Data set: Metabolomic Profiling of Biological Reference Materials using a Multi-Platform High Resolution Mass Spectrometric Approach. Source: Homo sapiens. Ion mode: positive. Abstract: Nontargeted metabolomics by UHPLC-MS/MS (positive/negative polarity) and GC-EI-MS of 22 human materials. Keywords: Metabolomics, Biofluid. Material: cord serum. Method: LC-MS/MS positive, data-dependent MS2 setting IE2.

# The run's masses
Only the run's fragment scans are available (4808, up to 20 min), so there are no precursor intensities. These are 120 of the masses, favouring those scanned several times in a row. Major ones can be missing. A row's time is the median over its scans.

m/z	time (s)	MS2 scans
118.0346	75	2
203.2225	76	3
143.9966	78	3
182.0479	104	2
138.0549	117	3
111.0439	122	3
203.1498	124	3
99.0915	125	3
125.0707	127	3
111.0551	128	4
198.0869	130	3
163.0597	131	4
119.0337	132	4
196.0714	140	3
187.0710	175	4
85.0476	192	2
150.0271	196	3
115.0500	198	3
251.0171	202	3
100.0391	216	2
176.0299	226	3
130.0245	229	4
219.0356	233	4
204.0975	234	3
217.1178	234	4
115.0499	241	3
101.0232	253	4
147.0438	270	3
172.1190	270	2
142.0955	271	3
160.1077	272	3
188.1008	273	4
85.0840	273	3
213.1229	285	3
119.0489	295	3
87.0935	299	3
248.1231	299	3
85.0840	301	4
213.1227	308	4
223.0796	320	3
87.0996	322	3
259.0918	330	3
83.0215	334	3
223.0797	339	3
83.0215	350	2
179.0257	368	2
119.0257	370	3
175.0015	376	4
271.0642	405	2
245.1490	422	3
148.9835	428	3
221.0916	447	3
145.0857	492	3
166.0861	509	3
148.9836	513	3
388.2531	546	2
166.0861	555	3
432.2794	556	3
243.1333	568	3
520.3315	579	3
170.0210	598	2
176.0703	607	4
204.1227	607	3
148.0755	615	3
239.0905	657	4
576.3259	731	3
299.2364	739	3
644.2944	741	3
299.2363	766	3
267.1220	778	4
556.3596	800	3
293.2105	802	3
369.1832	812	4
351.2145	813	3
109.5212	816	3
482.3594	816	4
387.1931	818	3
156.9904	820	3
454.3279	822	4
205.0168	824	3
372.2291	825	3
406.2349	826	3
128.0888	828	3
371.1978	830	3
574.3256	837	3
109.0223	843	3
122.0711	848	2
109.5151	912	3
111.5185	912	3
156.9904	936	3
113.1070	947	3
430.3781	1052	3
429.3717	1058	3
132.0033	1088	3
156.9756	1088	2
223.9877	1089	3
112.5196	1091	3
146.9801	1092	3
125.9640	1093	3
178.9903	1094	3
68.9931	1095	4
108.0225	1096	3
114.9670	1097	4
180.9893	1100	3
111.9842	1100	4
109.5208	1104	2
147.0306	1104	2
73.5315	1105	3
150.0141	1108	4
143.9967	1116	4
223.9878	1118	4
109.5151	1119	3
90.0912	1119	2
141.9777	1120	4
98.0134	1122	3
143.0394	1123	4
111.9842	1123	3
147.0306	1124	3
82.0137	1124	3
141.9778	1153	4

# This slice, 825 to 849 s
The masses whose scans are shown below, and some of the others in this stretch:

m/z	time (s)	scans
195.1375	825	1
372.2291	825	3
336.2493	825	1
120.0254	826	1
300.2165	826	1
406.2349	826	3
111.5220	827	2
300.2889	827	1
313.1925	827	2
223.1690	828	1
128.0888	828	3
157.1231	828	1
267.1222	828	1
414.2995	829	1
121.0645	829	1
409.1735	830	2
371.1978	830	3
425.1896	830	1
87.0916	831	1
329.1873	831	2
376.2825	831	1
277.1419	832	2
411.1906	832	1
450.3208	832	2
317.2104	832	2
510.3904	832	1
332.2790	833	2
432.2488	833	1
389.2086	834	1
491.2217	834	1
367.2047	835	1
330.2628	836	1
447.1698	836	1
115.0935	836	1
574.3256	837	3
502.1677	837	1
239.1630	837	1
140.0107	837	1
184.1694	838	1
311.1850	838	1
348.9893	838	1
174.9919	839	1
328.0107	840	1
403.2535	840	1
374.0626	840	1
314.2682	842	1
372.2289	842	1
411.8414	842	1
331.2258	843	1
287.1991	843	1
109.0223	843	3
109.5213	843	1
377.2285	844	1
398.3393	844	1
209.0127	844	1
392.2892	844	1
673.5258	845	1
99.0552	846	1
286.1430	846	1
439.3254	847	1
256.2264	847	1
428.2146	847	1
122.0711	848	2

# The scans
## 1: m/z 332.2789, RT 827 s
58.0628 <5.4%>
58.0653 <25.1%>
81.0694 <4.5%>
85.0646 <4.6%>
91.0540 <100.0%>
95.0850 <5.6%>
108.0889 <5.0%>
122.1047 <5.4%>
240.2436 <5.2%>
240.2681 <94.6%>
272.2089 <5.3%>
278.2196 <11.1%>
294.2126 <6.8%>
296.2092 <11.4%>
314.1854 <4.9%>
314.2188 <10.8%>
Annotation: Tentative composition C18H38NO4+. This ion alone may not settle the call.
Assigned peaks: 81.0694 = C6H9+; 85.0646 = C5H9O+; 91.0540 = C7H7+; 95.0850 = C7H11+; 240.2681 = C16H34N+ loss of C2H4O4

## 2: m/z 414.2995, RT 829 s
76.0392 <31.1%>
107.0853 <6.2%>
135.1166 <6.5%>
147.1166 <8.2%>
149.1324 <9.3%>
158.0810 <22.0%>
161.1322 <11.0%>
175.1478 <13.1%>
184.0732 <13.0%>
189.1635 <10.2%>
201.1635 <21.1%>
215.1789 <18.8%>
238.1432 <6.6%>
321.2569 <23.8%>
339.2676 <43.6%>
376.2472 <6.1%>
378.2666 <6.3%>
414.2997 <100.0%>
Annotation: The ion is C26H40NO3+. Likely class: Steroids and steroid derivatives.
Assigned peaks: 76.0392 = C2H6NO2+; 107.0853 = C8H11+; 135.1166 = C10H15+; 147.1166 = C11H15+; 149.1324 = C11H17+; 158.0810 = C7H12NO3+; 161.1322 = C12H17+; 175.1478 = C13H19+; 189.1635 = C14H21+; 201.1635 = C15H21+; 215.1789 = C16H23+; 238.1432 = C13H20NO3+; 321.2569 = C24H33+ loss of C2H7NO3; 339.2676 = C24H35O+ loss of C2H5NO2; 414.2997 = C26H40NO3+ (precursor)

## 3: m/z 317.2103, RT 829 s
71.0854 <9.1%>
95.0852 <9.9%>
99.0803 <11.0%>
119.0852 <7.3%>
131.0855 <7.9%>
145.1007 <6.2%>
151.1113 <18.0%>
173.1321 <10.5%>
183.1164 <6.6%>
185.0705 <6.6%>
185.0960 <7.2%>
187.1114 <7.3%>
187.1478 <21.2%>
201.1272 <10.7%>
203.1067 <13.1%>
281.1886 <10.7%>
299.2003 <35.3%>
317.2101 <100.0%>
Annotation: The ion is C20H29O3+.
Assigned peaks: 71.0854 = C5H11+; 95.0852 = C7H11+; 99.0803 = C6H11O+; 119.0852 = C9H11+; 131.0855 = C10H11+; 145.1007 = C11H13+; 151.1113 = C10H15O+; 173.1321 = C13H17+; 183.1164 = C14H15+; 185.0960 = C13H13O+; 187.1114 = C13H15O+; 187.1478 = C14H19+; 201.1272 = C14H17O+; 203.1067 = C13H15O2+; 281.1886 = C20H25O+ loss of 2 H2O; 299.2003 = C20H27O2+ loss of H2O; 317.2101 = C20H29O3+ (precursor)

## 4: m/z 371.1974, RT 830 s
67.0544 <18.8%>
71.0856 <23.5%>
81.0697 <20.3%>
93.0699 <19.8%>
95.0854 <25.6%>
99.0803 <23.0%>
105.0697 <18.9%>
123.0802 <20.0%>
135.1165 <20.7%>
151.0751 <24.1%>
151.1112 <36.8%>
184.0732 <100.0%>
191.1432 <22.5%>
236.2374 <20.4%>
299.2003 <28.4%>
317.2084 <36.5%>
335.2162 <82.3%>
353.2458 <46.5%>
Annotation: By mass alone: 151.1112 C10H15O+, 135.1165 C10H15+, 123.0802 C8H11O+, 105.0697 C8H9+, 99.0803 C6H11O+, 95.0854 C7H11+, 93.0699 C7H9+, 81.0697 C6H9+, 71.0856 C5H11+, 67.0544 C5H7+. No confident formula. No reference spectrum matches.

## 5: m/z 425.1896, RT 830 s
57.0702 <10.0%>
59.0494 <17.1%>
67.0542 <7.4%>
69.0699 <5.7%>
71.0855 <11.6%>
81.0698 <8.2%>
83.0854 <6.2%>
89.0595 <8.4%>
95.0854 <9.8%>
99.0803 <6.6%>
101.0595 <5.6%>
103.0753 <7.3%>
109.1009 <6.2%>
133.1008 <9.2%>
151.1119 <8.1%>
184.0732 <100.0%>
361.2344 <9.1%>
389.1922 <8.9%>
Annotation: By mass alone: 151.1119 C10H15O+, 133.1008 C10H13+, 109.1009 C8H13+, 103.0753 C5H11O2+, 101.0595 C5H9O2+, 99.0803 C6H11O+, 95.0854 C7H11+, 89.0595 C4H9O2+, 83.0854 C6H11+, 81.0698 C6H9+, 71.0855 C5H11+, 69.0699 C5H9+, 67.0542 C5H7+, 59.0494 C3H7O+, 57.0702 C4H9+. No confident formula. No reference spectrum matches.

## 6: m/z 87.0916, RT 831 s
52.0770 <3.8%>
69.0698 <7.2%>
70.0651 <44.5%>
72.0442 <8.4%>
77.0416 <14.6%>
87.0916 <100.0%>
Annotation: Likely formula C4H10N2 ([M+H]+, ion C4H11N2+).
Ranked candidates for C4H10N2 [M+H]+: 0.34 Piperazine, C1CNCCN1; 0.11 butanimidamide, CCCC(=N)N; 0.55 something else
Assigned peaks: 70.0651 = C4H8N+ loss of NH3; 87.0916 = C4H11N2+ (precursor)

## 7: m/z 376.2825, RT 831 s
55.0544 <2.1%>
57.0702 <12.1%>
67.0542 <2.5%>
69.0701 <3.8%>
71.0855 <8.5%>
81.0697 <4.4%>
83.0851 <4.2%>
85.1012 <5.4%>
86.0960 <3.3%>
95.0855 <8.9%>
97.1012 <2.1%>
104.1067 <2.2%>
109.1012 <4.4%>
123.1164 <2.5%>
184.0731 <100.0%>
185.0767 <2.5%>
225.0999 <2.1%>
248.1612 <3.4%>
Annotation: By mass alone: 95.0855 C7H11+, 85.1012 C6H13+, 71.0855 C5H11+, 57.0702 C4H9+. No confident formula. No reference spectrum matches.

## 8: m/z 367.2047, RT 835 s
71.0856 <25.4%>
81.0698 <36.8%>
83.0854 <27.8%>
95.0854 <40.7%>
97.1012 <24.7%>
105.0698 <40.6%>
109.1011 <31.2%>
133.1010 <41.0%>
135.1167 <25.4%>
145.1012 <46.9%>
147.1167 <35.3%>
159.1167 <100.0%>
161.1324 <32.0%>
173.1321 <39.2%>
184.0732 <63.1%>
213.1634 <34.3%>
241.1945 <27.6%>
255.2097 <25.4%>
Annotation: By mass alone: 173.1321 C13H17+, 161.1324 C12H17+, 159.1167 C12H15+, 147.1167 C11H15+, 145.1012 C11H13+, 135.1167 C10H15+, 133.1010 C10H13+, 109.1011 C8H13+, 105.0698 C8H9+, 97.1012 C7H13+, 95.0854 C7H11+, 83.0854 C6H11+, 81.0698 C6H9+, 71.0856 C5H11+. No confident formula. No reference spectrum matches.

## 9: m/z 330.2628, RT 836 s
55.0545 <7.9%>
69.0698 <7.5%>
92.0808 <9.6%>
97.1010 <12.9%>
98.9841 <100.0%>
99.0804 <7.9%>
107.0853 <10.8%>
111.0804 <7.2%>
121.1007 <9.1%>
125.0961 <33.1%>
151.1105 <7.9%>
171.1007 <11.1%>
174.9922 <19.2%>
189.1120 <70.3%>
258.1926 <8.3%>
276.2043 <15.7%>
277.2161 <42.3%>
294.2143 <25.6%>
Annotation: Likely formula C18H32O4 ([M+NH4]+, ion C18H36NO4+).
Assigned peaks: 55.0545 = C4H7+; 69.0698 = C5H9+; 97.1010 = C7H13+; 99.0804 = C6H11O+; 107.0853 = C8H11+; 111.0804 = C7H11O+; 121.1007 = C9H13+; 125.0961 = C8H13O+; 171.1007 = C9H15O3+; 189.1120 = C9H17O4+; 277.2161 = C18H29O2+ loss of 2 H2O + NH3

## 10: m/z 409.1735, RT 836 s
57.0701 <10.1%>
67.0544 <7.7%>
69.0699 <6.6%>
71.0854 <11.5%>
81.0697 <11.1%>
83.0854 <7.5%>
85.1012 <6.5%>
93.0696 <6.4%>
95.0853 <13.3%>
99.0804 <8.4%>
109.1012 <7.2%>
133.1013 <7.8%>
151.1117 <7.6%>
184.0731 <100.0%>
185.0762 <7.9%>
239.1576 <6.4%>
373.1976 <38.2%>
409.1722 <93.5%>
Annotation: Losses from the precursor: HCl to 373.1976. By mass alone: 151.1117 C10H15O+, 133.1013 C10H13+, 109.1012 C8H13+, 99.0804 C6H11O+, 95.0853 C7H11+, 93.0696 C7H9+, 85.1012 C6H13+, 83.0854 C6H11+, 81.0697 C6H9+, 71.0854 C5H11+, 69.0699 C5H9+, 67.0544 C5H7+, 57.0701 C4H9+. No confident formula. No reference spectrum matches.

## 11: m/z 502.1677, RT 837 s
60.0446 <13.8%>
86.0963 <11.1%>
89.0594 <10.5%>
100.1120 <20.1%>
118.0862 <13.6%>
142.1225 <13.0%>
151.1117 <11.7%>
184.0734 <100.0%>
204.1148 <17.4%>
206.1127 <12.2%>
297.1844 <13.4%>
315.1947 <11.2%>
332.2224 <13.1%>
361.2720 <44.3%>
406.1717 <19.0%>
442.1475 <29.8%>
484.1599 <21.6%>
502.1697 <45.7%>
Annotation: Losses from the precursor: C2H4O2 to 442.1475. By mass alone: 151.1117 C10H15O+, 142.1225 C8H16NO+, 118.0862 C5H12NO2+, 100.1120 C6H14N+, 89.0594 C4H9O2+, 86.0963 C5H12N+, 60.0446 C2H6NO+. No confident formula. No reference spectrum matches.

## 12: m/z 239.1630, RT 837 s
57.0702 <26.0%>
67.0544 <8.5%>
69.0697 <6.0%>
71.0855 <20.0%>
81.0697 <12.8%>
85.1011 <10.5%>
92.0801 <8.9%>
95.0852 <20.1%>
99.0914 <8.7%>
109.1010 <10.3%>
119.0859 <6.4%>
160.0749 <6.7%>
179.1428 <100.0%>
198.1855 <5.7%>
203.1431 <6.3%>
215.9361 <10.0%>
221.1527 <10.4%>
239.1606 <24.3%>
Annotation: Likely formula C14H22O3 ([M+H]+, ion C14H23O3+).
Assigned peaks: 57.0702 = C4H9+; 67.0544 = C5H7+; 69.0697 = C5H9+; 71.0855 = C5H11+; 81.0697 = C6H9+; 85.1011 = C6H13+; 95.0852 = C7H11+; 109.1010 = C8H13+; 119.0859 = C9H11+; 179.1428 = C12H19O+ loss of C2H4O2; 203.1431 = C14H19O+ loss of 2 H2O; 221.1527 = C14H21O2+ loss of H2O

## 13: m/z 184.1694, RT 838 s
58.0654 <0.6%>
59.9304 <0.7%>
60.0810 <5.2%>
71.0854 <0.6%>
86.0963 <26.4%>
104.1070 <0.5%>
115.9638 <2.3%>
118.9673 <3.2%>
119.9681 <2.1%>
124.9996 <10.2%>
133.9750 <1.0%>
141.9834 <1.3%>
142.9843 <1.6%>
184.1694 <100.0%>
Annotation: Tentative composition C11H22NO+.
Assigned peaks: 60.0810 = C3H10N+; 86.0963 = C5H12N+ loss of C6H10O; 184.1694 = C11H22NO+ (precursor)

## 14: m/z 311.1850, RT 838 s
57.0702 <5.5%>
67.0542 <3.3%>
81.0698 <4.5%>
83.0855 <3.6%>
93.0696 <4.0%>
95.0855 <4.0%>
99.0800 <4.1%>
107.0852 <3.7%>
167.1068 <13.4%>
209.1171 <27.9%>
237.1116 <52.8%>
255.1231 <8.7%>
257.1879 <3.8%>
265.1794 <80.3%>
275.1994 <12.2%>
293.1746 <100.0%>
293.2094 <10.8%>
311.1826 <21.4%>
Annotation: The ion is C17H27O5+.
Assigned peaks: 57.0702 = C4H9+; 81.0698 = C6H9+; 99.0800 = C6H11O+; 167.1068 = C10H15O2+; 209.1171 = C12H17O3+; 237.1116 = C13H17O4+ loss of C4H10O; 255.1231 = C13H19O5+ loss of C4H8; 265.1794 = C16H25O3+ loss of CH2O2; 293.1746 = C17H25O4+ loss of H2O; 311.1826 = C17H27O5+ (precursor)

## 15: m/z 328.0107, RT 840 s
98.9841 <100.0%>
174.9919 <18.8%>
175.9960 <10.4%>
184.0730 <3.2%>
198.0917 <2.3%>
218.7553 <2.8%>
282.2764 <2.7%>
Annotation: Tentative composition C9H19Cl3O4P+. Likely class: Organic phosphoric acids and derivatives. What was isolated is the M+1 isotope of that ion.

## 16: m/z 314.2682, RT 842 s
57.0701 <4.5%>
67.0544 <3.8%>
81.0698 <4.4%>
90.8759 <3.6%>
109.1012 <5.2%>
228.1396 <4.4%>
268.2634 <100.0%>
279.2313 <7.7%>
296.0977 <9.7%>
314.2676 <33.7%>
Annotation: The ion is C18H36NO3+.
Assigned peaks: 57.0701 = C4H9+; 81.0698 = C6H9+; 109.1012 = C8H13+; 268.2634 = C17H34NO+ loss of CH2O2; 279.2313 = C18H31O2+ loss of H2O + NH3; 314.2676 = C18H36NO3+ (precursor)

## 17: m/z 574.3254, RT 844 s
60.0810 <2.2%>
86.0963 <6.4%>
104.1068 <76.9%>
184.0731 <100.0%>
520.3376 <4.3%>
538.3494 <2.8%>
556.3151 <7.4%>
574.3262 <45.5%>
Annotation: The ion is C26H54ClNO8P+. Likely class: Glycerophospholipids.
Ranked candidates for C26H54ClNO8P [M]+: 0.14 CCCCCCCCC(O)C(Cl)CCCCCCCC(=O)OC(CO)CO[P+]([O-])(O)OCC[N+](C)(C)C; 0.86 something else
Assigned peaks: 86.0963 = C5H12N+; 104.1068 = C5H14NO+; 520.3376 = C26H51NO7P+; 556.3151 = C26H52ClNO7P+ loss of H2O; 574.3262 = C26H54ClNO8P+ (precursor)

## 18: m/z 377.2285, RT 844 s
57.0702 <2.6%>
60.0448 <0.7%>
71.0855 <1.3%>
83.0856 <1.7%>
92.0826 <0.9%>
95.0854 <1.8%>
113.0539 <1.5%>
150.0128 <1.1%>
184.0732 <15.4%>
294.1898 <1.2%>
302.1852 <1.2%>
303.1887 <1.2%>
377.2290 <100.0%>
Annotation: By mass alone: 95.0854 C7H11+, 83.0856 C6H11+, 71.0855 C5H11+, 57.0702 C4H9+. No confident formula. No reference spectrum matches.

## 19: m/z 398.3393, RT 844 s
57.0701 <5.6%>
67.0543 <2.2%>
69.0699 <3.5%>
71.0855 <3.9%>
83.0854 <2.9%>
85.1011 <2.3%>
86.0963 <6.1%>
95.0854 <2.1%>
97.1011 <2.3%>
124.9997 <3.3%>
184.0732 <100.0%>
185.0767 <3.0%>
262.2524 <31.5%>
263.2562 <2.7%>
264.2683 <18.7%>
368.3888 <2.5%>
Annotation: By mass alone: 86.0963 C5H12N+, 57.0701 C4H9+. No confident formula. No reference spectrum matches.

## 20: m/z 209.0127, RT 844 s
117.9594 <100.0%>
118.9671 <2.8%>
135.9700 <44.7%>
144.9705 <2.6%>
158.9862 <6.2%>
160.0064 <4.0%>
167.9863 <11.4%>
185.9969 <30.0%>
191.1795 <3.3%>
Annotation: Likely inorganic or metal-containing ion.

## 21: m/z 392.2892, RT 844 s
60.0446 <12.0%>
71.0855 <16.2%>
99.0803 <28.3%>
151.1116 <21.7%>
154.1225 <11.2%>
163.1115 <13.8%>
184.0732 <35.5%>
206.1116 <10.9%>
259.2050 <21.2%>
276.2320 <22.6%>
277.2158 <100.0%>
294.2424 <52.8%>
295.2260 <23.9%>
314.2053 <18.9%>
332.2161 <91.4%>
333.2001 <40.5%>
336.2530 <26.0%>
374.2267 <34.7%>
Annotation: By mass alone: 163.1115 C11H15O+, 154.1225 C9H16NO+, 151.1116 C10H15O+, 99.0803 C6H11O+, 71.0855 C5H11+, 60.0446 C2H6NO+. No confident formula. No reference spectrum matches.

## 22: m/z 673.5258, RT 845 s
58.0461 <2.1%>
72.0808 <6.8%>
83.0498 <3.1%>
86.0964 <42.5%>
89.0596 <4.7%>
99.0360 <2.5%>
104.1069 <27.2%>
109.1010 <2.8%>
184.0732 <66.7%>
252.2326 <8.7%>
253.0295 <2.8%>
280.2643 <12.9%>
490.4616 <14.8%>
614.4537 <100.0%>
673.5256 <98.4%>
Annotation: [M+H]+ of SM 32:2;O2, C37H73N2O6P.
Assigned peaks: 72.0808 = C4H10N+; 86.0964 = C5H12N+; 104.1069 = C5H14NO+; 184.0732 = C5H15NO4P+; 252.2326 = C16H30NO+; 490.4616 = C32H60NO2+; 614.4537 = C34H65NO6P+ loss of C3H9N; 673.5256 = C37H74N2O6P+ (precursor)

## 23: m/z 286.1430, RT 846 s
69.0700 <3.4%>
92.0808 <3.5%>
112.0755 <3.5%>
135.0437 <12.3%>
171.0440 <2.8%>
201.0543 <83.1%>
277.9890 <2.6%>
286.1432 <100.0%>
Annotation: C17H19NO3, seen as [M+H]+. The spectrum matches Piperine, O=C(C=CC=Cc1ccc2c(c1)OCO2)N1CCCCC1 (MSI level 2). Compound class: Alkaloids and derivatives.
Assigned peaks: 69.0700 = C5H9+; 112.0755 = C6H10NO+; 135.0437 = C8H7O2+; 171.0440 = C11H7O2+; 201.0543 = C12H9O3+ loss of C5H11N; 286.1432 = C17H20NO3+ (precursor)

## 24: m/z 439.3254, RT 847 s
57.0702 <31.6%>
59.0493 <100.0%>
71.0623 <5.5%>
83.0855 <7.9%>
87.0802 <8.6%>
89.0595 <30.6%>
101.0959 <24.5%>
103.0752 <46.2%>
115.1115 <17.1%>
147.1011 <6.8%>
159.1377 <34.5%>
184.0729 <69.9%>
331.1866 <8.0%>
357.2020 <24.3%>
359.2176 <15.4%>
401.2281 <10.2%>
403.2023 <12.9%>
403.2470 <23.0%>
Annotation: By mass alone: 159.1377 C9H19O2+, 147.1011 C7H15O3+, 115.1115 C7H15O+, 103.0752 C5H11O2+, 101.0959 C6H13O+, 89.0595 C4H9O2+, 87.0802 C5H11O+, 83.0855 C6H11+, 59.0493 C3H7O+, 57.0702 C4H9+. No confident formula. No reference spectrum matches.

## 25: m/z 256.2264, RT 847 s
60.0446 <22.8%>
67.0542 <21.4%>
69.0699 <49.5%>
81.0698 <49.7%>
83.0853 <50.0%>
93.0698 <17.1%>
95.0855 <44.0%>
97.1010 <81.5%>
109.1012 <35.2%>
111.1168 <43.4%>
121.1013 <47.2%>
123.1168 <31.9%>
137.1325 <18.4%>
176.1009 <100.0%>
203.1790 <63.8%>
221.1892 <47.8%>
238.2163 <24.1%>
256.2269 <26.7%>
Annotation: The ion is C15H30NO2+.
Assigned peaks: 67.0542 = C5H7+; 69.0699 = C5H9+; 81.0698 = C6H9+; 83.0853 = C6H11+; 93.0698 = C7H9+; 95.0855 = C7H11+; 97.1010 = C7H13+; 109.1012 = C8H13+; 111.1168 = C8H15+; 121.1013 = C9H13+; 123.1168 = C9H15+; 137.1325 = C10H17+; 203.1790 = C15H23+ loss of 2 H2O + NH3; 221.1892 = C15H25O+ loss of H2O + NH3; 238.2163 = C15H28NO+ loss of H2O; 256.2269 = C15H30NO2+ (precursor)

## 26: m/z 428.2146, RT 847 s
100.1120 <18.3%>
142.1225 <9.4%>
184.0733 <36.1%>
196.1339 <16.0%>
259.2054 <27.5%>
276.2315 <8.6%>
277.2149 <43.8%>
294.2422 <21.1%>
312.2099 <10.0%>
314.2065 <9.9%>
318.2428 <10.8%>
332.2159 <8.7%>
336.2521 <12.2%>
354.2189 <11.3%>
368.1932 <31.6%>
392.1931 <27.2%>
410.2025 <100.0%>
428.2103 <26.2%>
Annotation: Losses from the precursor: 2 H2O to 392.1931, C2H4O2 to 368.1932. By mass alone: 142.1225 C8H16NO+, 100.1120 C6H14N+. No confident formula. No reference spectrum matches.

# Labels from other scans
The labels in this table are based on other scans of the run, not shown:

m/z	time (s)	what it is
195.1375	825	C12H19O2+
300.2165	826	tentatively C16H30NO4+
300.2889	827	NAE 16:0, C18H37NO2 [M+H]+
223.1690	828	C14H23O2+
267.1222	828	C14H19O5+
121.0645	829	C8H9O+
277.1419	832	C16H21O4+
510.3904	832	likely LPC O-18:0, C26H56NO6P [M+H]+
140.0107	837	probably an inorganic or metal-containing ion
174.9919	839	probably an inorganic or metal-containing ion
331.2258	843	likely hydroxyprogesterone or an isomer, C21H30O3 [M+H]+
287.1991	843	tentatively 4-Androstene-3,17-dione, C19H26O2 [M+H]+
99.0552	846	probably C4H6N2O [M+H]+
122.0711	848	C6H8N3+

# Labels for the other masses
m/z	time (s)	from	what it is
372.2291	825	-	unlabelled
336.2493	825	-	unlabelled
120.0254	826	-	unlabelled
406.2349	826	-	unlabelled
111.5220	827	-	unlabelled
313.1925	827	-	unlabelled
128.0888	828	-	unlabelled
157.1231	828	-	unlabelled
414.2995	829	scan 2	C26H40NO3+
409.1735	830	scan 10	unlabelled
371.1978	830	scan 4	unlabelled
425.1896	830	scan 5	unlabelled
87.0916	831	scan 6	probably C4H10N2 [M+H]+
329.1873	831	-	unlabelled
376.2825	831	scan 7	unlabelled
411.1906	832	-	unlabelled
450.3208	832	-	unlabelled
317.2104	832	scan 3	C20H29O3+
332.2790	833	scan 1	tentatively C18H38NO4+
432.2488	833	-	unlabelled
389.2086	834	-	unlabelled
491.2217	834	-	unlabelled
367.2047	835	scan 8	unlabelled
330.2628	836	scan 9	probably C18H32O4 [M+NH4]+
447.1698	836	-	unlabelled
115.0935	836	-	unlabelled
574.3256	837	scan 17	C26H54ClNO8P+
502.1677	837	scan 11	unlabelled
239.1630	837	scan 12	probably C14H22O3 [M+H]+
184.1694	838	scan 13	tentatively C11H22NO+
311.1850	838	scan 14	C17H27O5+
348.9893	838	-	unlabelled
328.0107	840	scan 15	perhaps an isotope peak of C9H19Cl3O4P+
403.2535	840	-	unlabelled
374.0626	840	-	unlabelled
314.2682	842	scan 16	C18H36NO3+
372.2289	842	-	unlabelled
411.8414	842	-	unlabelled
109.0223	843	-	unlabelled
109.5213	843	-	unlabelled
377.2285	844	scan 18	unlabelled
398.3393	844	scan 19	unlabelled
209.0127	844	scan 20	probably an inorganic or metal-containing ion
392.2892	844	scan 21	unlabelled
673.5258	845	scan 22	SM 32:2;O2, C37H73N2O6P [M+H]+
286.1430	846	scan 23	putatively Piperine, C17H19NO3 [M+H]+
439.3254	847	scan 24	unlabelled
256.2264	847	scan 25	C15H30NO2+
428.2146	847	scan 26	unlabelled